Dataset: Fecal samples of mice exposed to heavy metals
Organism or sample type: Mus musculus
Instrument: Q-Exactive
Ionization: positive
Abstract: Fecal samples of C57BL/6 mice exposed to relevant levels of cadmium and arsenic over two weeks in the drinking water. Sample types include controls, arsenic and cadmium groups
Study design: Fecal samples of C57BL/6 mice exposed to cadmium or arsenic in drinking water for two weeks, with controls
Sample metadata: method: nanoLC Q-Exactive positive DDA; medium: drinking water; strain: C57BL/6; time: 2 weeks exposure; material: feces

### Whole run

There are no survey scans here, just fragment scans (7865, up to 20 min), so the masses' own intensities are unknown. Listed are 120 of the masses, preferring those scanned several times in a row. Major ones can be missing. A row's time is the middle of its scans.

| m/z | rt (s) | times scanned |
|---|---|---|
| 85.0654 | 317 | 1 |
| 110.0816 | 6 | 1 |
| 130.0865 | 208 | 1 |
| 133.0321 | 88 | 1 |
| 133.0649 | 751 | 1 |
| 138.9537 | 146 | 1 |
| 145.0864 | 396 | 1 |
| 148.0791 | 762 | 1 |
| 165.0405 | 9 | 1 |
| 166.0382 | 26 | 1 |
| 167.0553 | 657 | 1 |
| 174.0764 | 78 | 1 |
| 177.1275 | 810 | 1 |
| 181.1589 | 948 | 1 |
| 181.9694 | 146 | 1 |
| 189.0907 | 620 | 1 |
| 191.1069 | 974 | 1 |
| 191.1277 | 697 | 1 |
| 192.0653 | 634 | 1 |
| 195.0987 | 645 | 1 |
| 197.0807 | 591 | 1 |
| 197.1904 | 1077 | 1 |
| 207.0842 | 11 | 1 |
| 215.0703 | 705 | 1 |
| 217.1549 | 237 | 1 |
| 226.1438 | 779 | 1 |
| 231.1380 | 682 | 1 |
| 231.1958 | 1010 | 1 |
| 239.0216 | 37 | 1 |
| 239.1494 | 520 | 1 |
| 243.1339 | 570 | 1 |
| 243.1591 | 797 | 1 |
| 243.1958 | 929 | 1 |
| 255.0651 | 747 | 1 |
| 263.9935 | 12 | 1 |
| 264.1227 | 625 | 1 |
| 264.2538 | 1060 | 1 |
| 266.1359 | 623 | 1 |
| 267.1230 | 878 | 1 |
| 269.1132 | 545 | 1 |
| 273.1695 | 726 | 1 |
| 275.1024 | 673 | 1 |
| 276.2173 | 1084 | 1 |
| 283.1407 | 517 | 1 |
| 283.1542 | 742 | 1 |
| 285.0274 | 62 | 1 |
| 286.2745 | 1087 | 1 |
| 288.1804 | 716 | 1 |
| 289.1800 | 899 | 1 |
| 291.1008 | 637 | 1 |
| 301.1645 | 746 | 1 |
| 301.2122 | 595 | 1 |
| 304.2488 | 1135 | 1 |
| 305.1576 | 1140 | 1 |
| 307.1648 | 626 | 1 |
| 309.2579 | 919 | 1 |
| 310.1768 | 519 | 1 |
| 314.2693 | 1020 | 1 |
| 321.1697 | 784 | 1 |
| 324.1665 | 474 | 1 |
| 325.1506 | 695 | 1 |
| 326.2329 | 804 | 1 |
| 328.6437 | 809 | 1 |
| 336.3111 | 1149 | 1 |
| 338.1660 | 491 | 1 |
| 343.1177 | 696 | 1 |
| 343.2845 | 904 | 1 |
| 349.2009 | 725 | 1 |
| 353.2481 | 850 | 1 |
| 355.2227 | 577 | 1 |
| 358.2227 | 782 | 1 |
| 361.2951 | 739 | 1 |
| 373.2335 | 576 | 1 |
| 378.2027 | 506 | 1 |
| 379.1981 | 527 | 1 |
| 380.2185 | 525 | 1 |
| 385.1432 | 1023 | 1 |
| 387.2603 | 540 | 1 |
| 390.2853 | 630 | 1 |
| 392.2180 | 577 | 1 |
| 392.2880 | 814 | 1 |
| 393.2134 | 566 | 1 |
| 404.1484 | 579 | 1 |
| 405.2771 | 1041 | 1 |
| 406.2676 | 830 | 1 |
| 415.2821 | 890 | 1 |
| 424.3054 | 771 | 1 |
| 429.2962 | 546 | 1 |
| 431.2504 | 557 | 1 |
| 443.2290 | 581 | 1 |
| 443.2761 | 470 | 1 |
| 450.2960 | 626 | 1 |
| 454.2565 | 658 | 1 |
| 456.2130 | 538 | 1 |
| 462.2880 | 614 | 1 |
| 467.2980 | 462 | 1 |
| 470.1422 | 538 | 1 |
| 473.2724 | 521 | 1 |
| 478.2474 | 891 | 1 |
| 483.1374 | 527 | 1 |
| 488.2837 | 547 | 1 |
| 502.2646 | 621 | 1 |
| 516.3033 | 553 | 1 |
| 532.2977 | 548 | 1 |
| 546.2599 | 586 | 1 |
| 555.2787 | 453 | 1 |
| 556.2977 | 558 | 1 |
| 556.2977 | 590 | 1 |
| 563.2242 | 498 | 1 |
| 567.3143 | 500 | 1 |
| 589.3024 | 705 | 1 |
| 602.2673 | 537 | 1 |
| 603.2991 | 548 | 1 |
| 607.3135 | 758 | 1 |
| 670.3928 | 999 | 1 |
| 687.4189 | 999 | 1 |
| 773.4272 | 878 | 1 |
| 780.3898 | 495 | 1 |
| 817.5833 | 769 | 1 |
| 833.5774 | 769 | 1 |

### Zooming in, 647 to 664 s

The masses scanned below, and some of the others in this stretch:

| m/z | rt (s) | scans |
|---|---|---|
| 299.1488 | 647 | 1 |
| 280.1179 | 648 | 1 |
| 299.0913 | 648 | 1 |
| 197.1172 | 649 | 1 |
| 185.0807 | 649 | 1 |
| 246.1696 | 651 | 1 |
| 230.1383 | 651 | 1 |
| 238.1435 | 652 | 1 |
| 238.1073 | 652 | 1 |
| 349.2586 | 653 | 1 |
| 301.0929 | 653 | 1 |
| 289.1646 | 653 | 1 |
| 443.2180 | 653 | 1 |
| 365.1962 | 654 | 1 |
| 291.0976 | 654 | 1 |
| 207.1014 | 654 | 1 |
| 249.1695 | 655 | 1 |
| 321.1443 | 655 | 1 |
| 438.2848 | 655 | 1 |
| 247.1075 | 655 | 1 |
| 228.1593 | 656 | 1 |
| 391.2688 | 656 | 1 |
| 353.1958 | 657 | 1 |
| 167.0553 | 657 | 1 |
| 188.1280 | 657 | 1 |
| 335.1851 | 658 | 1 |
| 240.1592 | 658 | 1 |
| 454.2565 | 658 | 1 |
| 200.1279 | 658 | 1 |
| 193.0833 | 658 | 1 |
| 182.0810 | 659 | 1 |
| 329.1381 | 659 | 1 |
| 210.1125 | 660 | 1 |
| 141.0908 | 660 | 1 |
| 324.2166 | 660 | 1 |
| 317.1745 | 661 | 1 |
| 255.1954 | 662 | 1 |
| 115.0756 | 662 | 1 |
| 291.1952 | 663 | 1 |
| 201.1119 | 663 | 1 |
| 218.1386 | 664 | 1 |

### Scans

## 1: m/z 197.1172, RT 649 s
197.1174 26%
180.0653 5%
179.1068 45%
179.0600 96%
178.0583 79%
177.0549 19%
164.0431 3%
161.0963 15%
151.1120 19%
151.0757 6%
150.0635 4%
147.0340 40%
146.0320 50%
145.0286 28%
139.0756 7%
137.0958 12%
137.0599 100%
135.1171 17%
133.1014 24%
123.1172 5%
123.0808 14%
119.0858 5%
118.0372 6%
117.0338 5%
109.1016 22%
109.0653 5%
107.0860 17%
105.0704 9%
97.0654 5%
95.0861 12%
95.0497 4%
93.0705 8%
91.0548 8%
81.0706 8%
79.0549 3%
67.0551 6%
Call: Tentative composition C11H17O3+.

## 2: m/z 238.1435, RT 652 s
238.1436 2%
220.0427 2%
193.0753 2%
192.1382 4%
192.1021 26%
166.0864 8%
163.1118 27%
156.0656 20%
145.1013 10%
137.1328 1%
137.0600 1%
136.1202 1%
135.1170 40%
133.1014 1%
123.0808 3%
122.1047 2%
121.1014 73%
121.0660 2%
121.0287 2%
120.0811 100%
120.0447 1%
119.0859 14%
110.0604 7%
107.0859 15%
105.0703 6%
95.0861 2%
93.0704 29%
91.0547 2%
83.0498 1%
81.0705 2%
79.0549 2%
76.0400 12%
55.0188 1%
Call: Tentative composition C13H20NO3+.
Peak formulas, by exact mass:
- 76.0400 = C2H6NO2+
- 93.0704 = C7H9+
- 105.0703 = C8H9+
- 107.0859 = C8H11+
- 110.0604 = C6H8NO+
- 119.0859 = C9H11+
- 120.0811 = C8H10N+
- 121.1014 = C9H13+
- 135.1170 = C10H15+
- 145.1013 = C11H13+
- 156.0656 = C7H10NO3+
- 163.1118 = C11H15O+
- 166.0864 = C9H12NO2+
- 192.1021 = C11H14NO2+
- 192.1382 = C12H18NO+
- 238.1436 = C13H20NO3+ precursor

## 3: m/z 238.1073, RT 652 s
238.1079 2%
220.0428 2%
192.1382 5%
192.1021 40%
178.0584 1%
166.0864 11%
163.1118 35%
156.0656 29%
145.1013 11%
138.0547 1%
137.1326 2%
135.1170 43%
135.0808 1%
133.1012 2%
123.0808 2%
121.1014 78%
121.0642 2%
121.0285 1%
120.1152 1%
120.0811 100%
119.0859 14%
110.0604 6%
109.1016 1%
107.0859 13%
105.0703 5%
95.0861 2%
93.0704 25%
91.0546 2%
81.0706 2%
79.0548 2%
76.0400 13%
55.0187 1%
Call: Likely formula C12H15NO4 ([M+H]+, ion C12H16NO4+). Likely class: Carboxylic acids and derivatives.
Structure candidates for C12H15NO4 [M+H]+, most likely first:
- N-lactoyl-phenylalanine, CC(O)C(=O)NC(Cc1ccccc1)C(=O)O, p=17%
- none of these, p=83%
Peak formulas, by exact mass:
- 76.0400 = C2H6NO2+
- 93.0704 = C7H9+
- 105.0703 = C8H9+
- 107.0859 = C8H11+
- 110.0604 = C6H8NO+
- 119.0859 = C9H11+
- 120.0811 = C8H10N+
- 121.1014 = C9H13+
- 135.1170 = C10H15+
- 145.1013 = C11H13+
- 156.0656 = C7H10NO3+
- 163.1118 = C11H15O+
- 166.0864 = C9H12NO2+
- 192.1021 = C11H14NO2+
- 238.1079 = C12H16NO4+ precursor

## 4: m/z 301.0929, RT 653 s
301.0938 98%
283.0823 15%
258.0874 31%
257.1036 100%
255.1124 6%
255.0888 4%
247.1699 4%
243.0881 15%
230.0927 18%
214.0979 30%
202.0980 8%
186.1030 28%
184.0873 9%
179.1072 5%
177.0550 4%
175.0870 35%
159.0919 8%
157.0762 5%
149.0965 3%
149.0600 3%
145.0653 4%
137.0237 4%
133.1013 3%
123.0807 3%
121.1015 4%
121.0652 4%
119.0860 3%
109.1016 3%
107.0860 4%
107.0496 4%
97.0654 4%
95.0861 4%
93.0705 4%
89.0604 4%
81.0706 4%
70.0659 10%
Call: Likely formula C14H12N4O4 ([M+H]+, ion C14H13N4O4+).
Structure candidates for C14H12N4O4 [M+H]+, most likely first:
- 2-(7,8-dimethyl-2,4-dioxobenzo[g]pteridin-10-yl)acetic acid, Cc1cc2nc3c(=O)[nH]c(=O)nc-3n(CC(=O)O)c2cc1C, p=33%
- none of these, p=67%
Peak formulas, by exact mass:
- 70.0659 = C4H8N+
- 121.0652 = C8H9O+
- 157.0762 = C10H9N2+
- 159.0919 = C10H11N2+
- 175.0870 = C10H11N2O+
- 177.0550 = C10H9O3+
- 184.0873 = C11H10N3+
- 186.1030 = C11H12N3+
- 202.0980 = C11H12N3O+
- 214.0979 = C12H12N3O+
- 230.0927 = C12H12N3O2+
- 243.0881 = C12H11N4O2+
- 257.1036 = C13H13N4O2+
- 258.0874 = C13H12N3O3+
- 283.0823 = C14H11N4O3+
- 301.0938 = C14H13N4O4+ precursor

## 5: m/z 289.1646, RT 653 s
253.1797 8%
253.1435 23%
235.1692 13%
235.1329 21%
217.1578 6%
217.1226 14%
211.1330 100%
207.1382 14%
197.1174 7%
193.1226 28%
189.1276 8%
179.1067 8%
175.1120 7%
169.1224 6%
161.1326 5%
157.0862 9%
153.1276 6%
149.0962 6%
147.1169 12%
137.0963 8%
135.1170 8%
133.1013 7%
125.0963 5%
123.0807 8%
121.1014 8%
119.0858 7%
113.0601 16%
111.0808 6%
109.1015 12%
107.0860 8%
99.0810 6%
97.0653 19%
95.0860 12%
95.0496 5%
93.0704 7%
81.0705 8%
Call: Likely formula C14H24O6 ([M+H]+, ion C14H25O6+).
Peak formulas, by exact mass:
- 81.0705 = C6H9+
- 93.0704 = C7H9+
- 95.0496 = C6H7O+
- 95.0860 = C7H11+
- 97.0653 = C6H9O+
- 99.0810 = C6H11O+
- 107.0860 = C8H11+
- 109.1015 = C8H13+
- 111.0808 = C7H11O+
- 113.0601 = C6H9O2+
- 119.0858 = C9H11+
- 121.1014 = C9H13+
- 123.0807 = C8H11O+
- 125.0963 = C8H13O+
- 133.1013 = C10H13+
- 135.1170 = C10H15+
- 137.0963 = C9H13O+
- 147.1169 = C11H15+
- 149.0962 = C10H13O+
- 153.1276 = C10H17O+
- 157.0862 = C8H13O3+
- 161.1326 = C12H17+
- 169.1224 = C10H17O2+
- 175.1120 = C12H15O+
- 179.1067 = C11H15O2+
- 189.1276 = C13H17O+
- 193.1226 = C12H17O2+
- 197.1174 = C11H17O3+
- 207.1382 = C13H19O2+
- 211.1330 = C12H19O3+
- 217.1226 = C14H17O2+
- 235.1329 = C14H19O3+
- 253.1435 = C14H21O4+

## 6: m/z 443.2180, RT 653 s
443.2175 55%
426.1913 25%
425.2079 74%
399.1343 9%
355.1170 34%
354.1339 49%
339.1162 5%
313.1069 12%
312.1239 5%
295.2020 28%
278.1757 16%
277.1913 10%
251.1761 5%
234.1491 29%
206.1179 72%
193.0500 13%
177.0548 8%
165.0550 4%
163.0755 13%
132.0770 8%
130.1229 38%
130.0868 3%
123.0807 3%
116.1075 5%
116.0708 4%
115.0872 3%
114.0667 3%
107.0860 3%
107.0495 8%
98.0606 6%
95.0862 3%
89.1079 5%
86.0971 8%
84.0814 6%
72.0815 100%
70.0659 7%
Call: Tentative composition C24H31N2O6+.
Peak formulas, by exact mass:
- 70.0659 = C4H8N+
- 72.0815 = C4H10N+
- 84.0814 = C5H10N+
- 86.0971 = C5H12N+
- 89.1079 = C4H13N2+
- 98.0606 = C5H8NO+
- 107.0495 = C7H7O+
- 116.0708 = C5H10NO2+
- 116.1075 = C6H14NO+
- 130.1229 = C7H16NO+
- 163.0755 = C10H11O2+
- 177.0548 = C10H9O3+
- 193.0500 = C10H9O4+
- 206.1179 = C12H16NO2+
- 234.1491 = C14H20NO2+
- 251.1761 = C14H23N2O2+
- 277.1913 = C16H25N2O2+
- 278.1757 = C16H24NO3+
- 295.2020 = C16H27N2O3+
- 312.1239 = C18H18NO4+
- 313.1069 = C18H17O5+
- 354.1339 = C20H20NO5+
- 425.2079 = C24H29N2O5+
- 426.1913 = C24H28NO6+
- 443.2175 = C24H31N2O6+ precursor

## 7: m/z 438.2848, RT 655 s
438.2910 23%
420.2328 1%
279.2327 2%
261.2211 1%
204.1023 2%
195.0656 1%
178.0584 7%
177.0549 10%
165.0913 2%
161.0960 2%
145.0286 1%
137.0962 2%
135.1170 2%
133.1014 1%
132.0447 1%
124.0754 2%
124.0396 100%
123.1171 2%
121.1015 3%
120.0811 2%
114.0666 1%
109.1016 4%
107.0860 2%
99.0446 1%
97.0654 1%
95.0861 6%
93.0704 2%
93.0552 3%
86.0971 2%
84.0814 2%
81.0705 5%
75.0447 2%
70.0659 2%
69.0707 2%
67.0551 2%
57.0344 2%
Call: Ion formula C24H40NO6+; adduct and structure open. This ion alone may not settle the call.
Peak formulas, by exact mass:
- 81.0705 = C6H9+
- 95.0861 = C7H11+
- 109.1016 = C8H13+
- 124.0396 = C6H6NO2+
- 177.0549 = C10H9O3+
- 438.2910 = C24H40NO6+ precursor

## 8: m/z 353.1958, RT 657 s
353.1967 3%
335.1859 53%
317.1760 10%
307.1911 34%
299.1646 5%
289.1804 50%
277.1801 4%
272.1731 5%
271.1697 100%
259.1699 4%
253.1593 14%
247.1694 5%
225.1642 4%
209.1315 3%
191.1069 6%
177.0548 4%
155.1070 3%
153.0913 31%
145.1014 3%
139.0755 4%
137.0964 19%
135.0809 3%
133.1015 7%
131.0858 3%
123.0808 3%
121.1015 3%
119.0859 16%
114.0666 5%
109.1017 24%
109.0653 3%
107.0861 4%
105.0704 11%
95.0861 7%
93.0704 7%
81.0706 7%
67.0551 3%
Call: Ion formula C19H29O6+; adduct and structure open.
Peak formulas, by exact mass:
- 81.0706 = C6H9+
- 93.0704 = C7H9+
- 95.0861 = C7H11+
- 105.0704 = C8H9+
- 107.0861 = C8H11+
- 109.1017 = C8H13+
- 119.0859 = C9H11+
- 133.1015 = C10H13+
- 137.0964 = C9H13O+
- 139.0755 = C8H11O2+
- 153.0913 = C9H13O2+
- 191.1069 = C12H15O2+
- 225.1642 = C17H21+
- 247.1694 = C16H23O2+
- 253.1593 = C18H21O+
- 259.1699 = C17H23O2+
- 271.1697 = C18H23O2+
- 289.1804 = C18H25O3+
- 299.1646 = C19H23O3+
- 307.1911 = C18H27O4+
- 317.1760 = C19H25O4+
- 335.1859 = C19H27O5+
- 353.1967 = C19H29O6+ precursor

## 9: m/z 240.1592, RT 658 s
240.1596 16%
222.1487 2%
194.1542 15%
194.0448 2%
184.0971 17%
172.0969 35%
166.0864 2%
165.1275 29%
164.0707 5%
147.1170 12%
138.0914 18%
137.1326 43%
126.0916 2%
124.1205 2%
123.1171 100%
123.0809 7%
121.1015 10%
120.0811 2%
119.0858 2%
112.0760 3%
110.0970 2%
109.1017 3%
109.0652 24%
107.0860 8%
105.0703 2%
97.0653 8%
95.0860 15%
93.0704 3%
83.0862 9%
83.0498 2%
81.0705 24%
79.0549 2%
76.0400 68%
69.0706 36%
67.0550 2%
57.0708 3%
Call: Likely formula C13H21NO3 ([M+H]+, ion C13H22NO3+). Likely class: Carboxylic acids and derivatives.
Structure candidates for C13H21NO3 [M+H]+, most likely first:
- CC(C)=CCCC(C)=CCC(=O)NCC(=O)O (in silico), p=10%
- C=C(C)C(CC=C(C)C)CC(=O)NCC(=O)O (in silico), p=4%
- none of these, p=86%
Peak formulas, by exact mass:
- 69.0706 = C5H9+
- 76.0400 = C2H6NO2+
- 81.0705 = C6H9+
- 83.0862 = C6H11+
- 95.0860 = C7H11+
- 97.0653 = C6H9O+
- 107.0860 = C8H11+
- 109.0652 = C7H9O+
- 121.1015 = C9H13+
- 123.0809 = C8H11O+
- 123.1171 = C9H15+
- 137.1326 = C10H17+
- 138.0914 = C8H12NO+
- 147.1170 = C11H15+
- 165.1275 = C11H17O+
- 172.0969 = C8H14NO3+
- 184.0971 = C9H14NO3+
- 194.1542 = C12H20NO+
- 240.1596 = C13H22NO3+ precursor

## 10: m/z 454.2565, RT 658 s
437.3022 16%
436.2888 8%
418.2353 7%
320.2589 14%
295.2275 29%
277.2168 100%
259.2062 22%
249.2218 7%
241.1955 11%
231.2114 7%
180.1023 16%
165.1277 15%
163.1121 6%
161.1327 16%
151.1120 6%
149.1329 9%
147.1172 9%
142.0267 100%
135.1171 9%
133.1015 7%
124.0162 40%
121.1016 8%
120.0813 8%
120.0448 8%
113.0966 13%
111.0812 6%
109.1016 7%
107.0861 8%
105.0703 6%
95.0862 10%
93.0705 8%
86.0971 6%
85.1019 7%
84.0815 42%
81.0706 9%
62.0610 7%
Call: Small ions: 161.1327 C12H17+, 149.1329 C11H17+, 147.1172 C11H15+, 135.1171 C10H15+, 133.1015 C10H13+, 121.1016 C9H13+, 120.0813 C8H10N+, 113.0966 C7H13O+, 111.0812 C7H11O+, 109.1016 C8H13+, 107.0861 C8H11+, 105.0703 C8H9+, 95.0862 C7H11+, 93.0705 C7H9+, 86.0971 C5H12N+, 85.1019 C6H13+, 84.0815 C5H10N+, 81.0706 C6H9+, 62.0610 C2H8NO+. Often a marker: 84.0815 (lysine or pipecolate immonium); isomers are possible. Ranked ion formulas (unconfirmed): C20H41NO8P+ 0.32.

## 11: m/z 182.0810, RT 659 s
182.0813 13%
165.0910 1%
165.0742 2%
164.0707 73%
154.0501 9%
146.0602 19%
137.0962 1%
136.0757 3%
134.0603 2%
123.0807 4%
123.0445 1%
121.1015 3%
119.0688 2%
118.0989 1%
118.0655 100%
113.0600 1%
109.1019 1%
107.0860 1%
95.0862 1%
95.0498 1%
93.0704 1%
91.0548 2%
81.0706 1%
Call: Likely formula C9H11NO3 ([M+H]+, ion C9H12NO3+).
Structure candidates for C9H11NO3 [M+H]+, most likely first:
- Threo-3-Phenylserine, NC(C(=O)O)C(O)c1ccccc1, p=13%
- none of these, p=87%
Peak formulas, by exact mass:
- 118.0655 = C8H8N+
- 146.0602 = C9H8NO+
- 154.0501 = C7H8NO3+
- 164.0707 = C9H10NO2+
- 182.0813 = C9H12NO3+ precursor

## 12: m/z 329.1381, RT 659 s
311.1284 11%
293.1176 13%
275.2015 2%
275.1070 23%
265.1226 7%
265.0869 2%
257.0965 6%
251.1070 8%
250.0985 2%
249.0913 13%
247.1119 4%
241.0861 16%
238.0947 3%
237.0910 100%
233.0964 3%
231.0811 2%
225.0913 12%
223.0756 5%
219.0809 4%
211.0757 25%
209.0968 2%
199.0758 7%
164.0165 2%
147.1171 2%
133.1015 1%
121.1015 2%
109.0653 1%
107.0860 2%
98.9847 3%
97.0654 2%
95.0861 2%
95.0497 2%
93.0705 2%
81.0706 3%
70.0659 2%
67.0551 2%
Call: Ion formula C19H21O5+; adduct and structure open. Likely class: Diarylheptanoids.
Peak formulas, by exact mass:
- 199.0758 = C13H11O2+
- 211.0757 = C14H11O2+
- 219.0809 = C16H11O+
- 223.0756 = C15H11O2+
- 225.0913 = C15H13O2+
- 237.0910 = C16H13O2+
- 241.0861 = C15H13O3+
- 249.0913 = C17H13O2+
- 251.1070 = C17H15O2+
- 257.0965 = C19H13O+
- 265.1226 = C18H17O2+
- 275.1070 = C19H15O2+
- 293.1176 = C19H17O3+
- 311.1284 = C19H19O4+

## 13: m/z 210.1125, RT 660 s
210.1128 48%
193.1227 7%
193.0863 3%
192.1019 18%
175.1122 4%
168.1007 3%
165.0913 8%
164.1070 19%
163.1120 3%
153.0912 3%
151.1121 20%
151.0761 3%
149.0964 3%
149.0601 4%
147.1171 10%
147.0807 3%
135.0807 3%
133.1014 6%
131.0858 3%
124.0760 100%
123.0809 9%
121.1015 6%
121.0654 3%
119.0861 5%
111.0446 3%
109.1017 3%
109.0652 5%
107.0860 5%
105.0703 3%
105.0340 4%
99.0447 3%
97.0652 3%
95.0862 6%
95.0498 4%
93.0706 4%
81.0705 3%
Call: Ion formula C11H16NO3+; adduct and structure open.
Peak formulas, by exact mass:
- 93.0706 = C7H9+
- 95.0498 = C6H7O+
- 95.0862 = C7H11+
- 105.0340 = C7H5O+
- 107.0860 = C8H11+
- 109.0652 = C7H9O+
- 119.0861 = C9H11+
- 121.1015 = C9H13+
- 123.0809 = C8H11O+
- 124.0760 = C7H10NO+
- 133.1014 = C10H13+
- 149.0601 = C9H9O2+
- 151.1121 = C10H15O+
- 164.1070 = C10H14NO+
- 165.0913 = C10H13O2+
- 192.1019 = C11H14NO2+
- 210.1128 = C11H16NO3+ precursor

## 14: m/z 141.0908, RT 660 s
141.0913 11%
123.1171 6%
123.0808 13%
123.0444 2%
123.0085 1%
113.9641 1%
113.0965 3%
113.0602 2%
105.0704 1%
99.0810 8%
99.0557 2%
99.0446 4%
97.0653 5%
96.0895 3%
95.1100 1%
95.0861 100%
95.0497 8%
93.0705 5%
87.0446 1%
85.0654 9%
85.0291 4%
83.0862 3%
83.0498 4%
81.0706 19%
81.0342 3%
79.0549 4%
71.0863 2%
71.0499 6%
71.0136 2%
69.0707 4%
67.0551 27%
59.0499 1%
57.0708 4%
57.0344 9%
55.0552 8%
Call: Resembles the [M+H]+ spectrum of FA 9:2 (m/z 155.1067); the precursor differs by -CH2. That gives C8H12O2 ([M+H]+). Likely change: one CH2 fewer (demethylated form or lower homolog). Treat the relationship as a lead only.
Peak formulas, by exact mass:
- 55.0552 = C4H7+
- 57.0344 = C3H5O+
- 57.0708 = C4H9+
- 59.0499 = C3H7O+
- 67.0551 = C5H7+
- 69.0707 = C5H9+
- 71.0499 = C4H7O+
- 79.0549 = C6H7+
- 81.0342 = C5H5O+
- 81.0706 = C6H9+
- 83.0498 = C5H7O+
- 83.0862 = C6H11+
- 85.0291 = C4H5O2+
- 85.0654 = C5H9O+
- 93.0705 = C7H9+
- 95.0497 = C6H7O+
- 95.0861 = C7H11+
- 97.0653 = C6H9O+
- 99.0446 = C5H7O2+
- 99.0810 = C6H11O+
- 105.0704 = C8H9+
- 113.0602 = C6H9O2+
- 123.0808 = C8H11O+
- 141.0913 = C8H13O2+ precursor

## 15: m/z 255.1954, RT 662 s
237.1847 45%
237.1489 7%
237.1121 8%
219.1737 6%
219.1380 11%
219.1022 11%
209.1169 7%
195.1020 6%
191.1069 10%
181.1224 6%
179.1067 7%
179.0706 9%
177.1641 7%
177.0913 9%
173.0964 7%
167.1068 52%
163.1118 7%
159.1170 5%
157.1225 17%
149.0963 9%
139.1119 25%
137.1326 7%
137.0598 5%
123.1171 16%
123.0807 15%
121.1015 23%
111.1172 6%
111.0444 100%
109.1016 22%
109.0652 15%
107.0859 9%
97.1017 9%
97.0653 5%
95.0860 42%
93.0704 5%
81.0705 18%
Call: Ion formula C15H27O3+; adduct and structure open.
Peak formulas, by exact mass:
- 81.0705 = C6H9+
- 93.0704 = C7H9+
- 95.0860 = C7H11+
- 97.0653 = C6H9O+
- 97.1017 = C7H13+
- 107.0859 = C8H11+
- 109.0652 = C7H9O+
- 109.1016 = C8H13+
- 111.0444 = C6H7O2+
- 111.1172 = C8H15+
- 121.1015 = C9H13+
- 123.0807 = C8H11O+
- 123.1171 = C9H15+
- 137.0598 = C8H9O2+
- 137.1326 = C10H17+
- 139.1119 = C9H15O+
- 157.1225 = C9H17O2+
- 159.1170 = C12H15+
- 167.1068 = C10H15O2+
- 177.1641 = C13H21+
- 181.1224 = C11H17O2+
- 237.1847 = C15H25O2+

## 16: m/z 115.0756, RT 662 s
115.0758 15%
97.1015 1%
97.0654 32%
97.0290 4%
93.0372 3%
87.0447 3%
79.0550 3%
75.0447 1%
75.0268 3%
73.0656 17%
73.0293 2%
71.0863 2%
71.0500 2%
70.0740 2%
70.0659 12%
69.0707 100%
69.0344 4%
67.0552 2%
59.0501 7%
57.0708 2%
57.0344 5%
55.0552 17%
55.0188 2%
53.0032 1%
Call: Mass differences fit H2O to 97.0654, C2H2O to 73.0656, CH2O2 to 69.0707, C2H4O2 to 55.0552. Small ions: 97.0654 C6H9O+, 73.0656 C4H9O+, 70.0659 C4H8N+, 69.0707 C5H9+, 59.0501 C3H7O+, 55.0552 C4H7+.

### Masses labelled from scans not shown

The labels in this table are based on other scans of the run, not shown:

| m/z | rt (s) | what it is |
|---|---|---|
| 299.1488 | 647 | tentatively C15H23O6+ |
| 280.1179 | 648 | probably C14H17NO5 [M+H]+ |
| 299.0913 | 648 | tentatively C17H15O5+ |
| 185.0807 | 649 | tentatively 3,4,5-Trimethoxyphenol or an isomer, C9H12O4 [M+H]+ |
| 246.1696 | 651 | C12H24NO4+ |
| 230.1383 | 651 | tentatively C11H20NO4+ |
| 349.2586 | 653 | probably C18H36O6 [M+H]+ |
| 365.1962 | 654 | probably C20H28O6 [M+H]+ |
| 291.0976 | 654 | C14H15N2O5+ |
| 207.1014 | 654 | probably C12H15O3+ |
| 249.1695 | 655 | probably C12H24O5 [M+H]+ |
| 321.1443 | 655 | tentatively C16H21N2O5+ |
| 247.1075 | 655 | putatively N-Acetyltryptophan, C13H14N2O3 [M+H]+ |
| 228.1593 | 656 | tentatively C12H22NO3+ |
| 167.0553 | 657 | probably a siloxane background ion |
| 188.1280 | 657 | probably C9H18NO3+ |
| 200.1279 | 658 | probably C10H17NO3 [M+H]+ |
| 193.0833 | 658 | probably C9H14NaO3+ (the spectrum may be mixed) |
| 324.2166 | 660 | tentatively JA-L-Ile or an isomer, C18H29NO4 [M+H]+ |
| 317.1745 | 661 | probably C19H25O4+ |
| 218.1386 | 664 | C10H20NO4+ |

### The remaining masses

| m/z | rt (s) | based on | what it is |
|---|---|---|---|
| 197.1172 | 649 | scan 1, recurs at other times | tentatively C11H17O3+ (perhaps background, or a peak's tail) |
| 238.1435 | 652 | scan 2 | tentatively C13H20NO3+ |
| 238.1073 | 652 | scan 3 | probably C12H15NO4 [M+H]+ |
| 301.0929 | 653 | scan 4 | probably C14H12N4O4 [M+H]+ |
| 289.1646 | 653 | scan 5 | probably C14H24O6 [M+H]+ |
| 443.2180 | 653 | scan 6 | tentatively C24H31N2O6+ |
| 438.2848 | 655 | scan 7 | probably C24H40NO6+ |
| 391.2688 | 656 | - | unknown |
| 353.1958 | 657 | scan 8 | C19H29O6+ |
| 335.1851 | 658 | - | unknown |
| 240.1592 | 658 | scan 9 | probably C13H21NO3 [M+H]+ |
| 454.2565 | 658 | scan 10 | unknown |
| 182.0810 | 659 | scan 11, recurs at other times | probably C9H11NO3 [M+H]+ (perhaps background, or a peak's tail) |
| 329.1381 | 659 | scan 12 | C19H21O5+ |
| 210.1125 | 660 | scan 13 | C11H16NO3+ |
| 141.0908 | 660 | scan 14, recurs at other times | probably C8H12O2 [M+H]+ (perhaps background, or a peak's tail) |
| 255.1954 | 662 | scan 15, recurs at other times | C15H27O3+ (perhaps background, or a peak's tail) |
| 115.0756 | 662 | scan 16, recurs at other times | unknown (perhaps background, or a peak's tail) |
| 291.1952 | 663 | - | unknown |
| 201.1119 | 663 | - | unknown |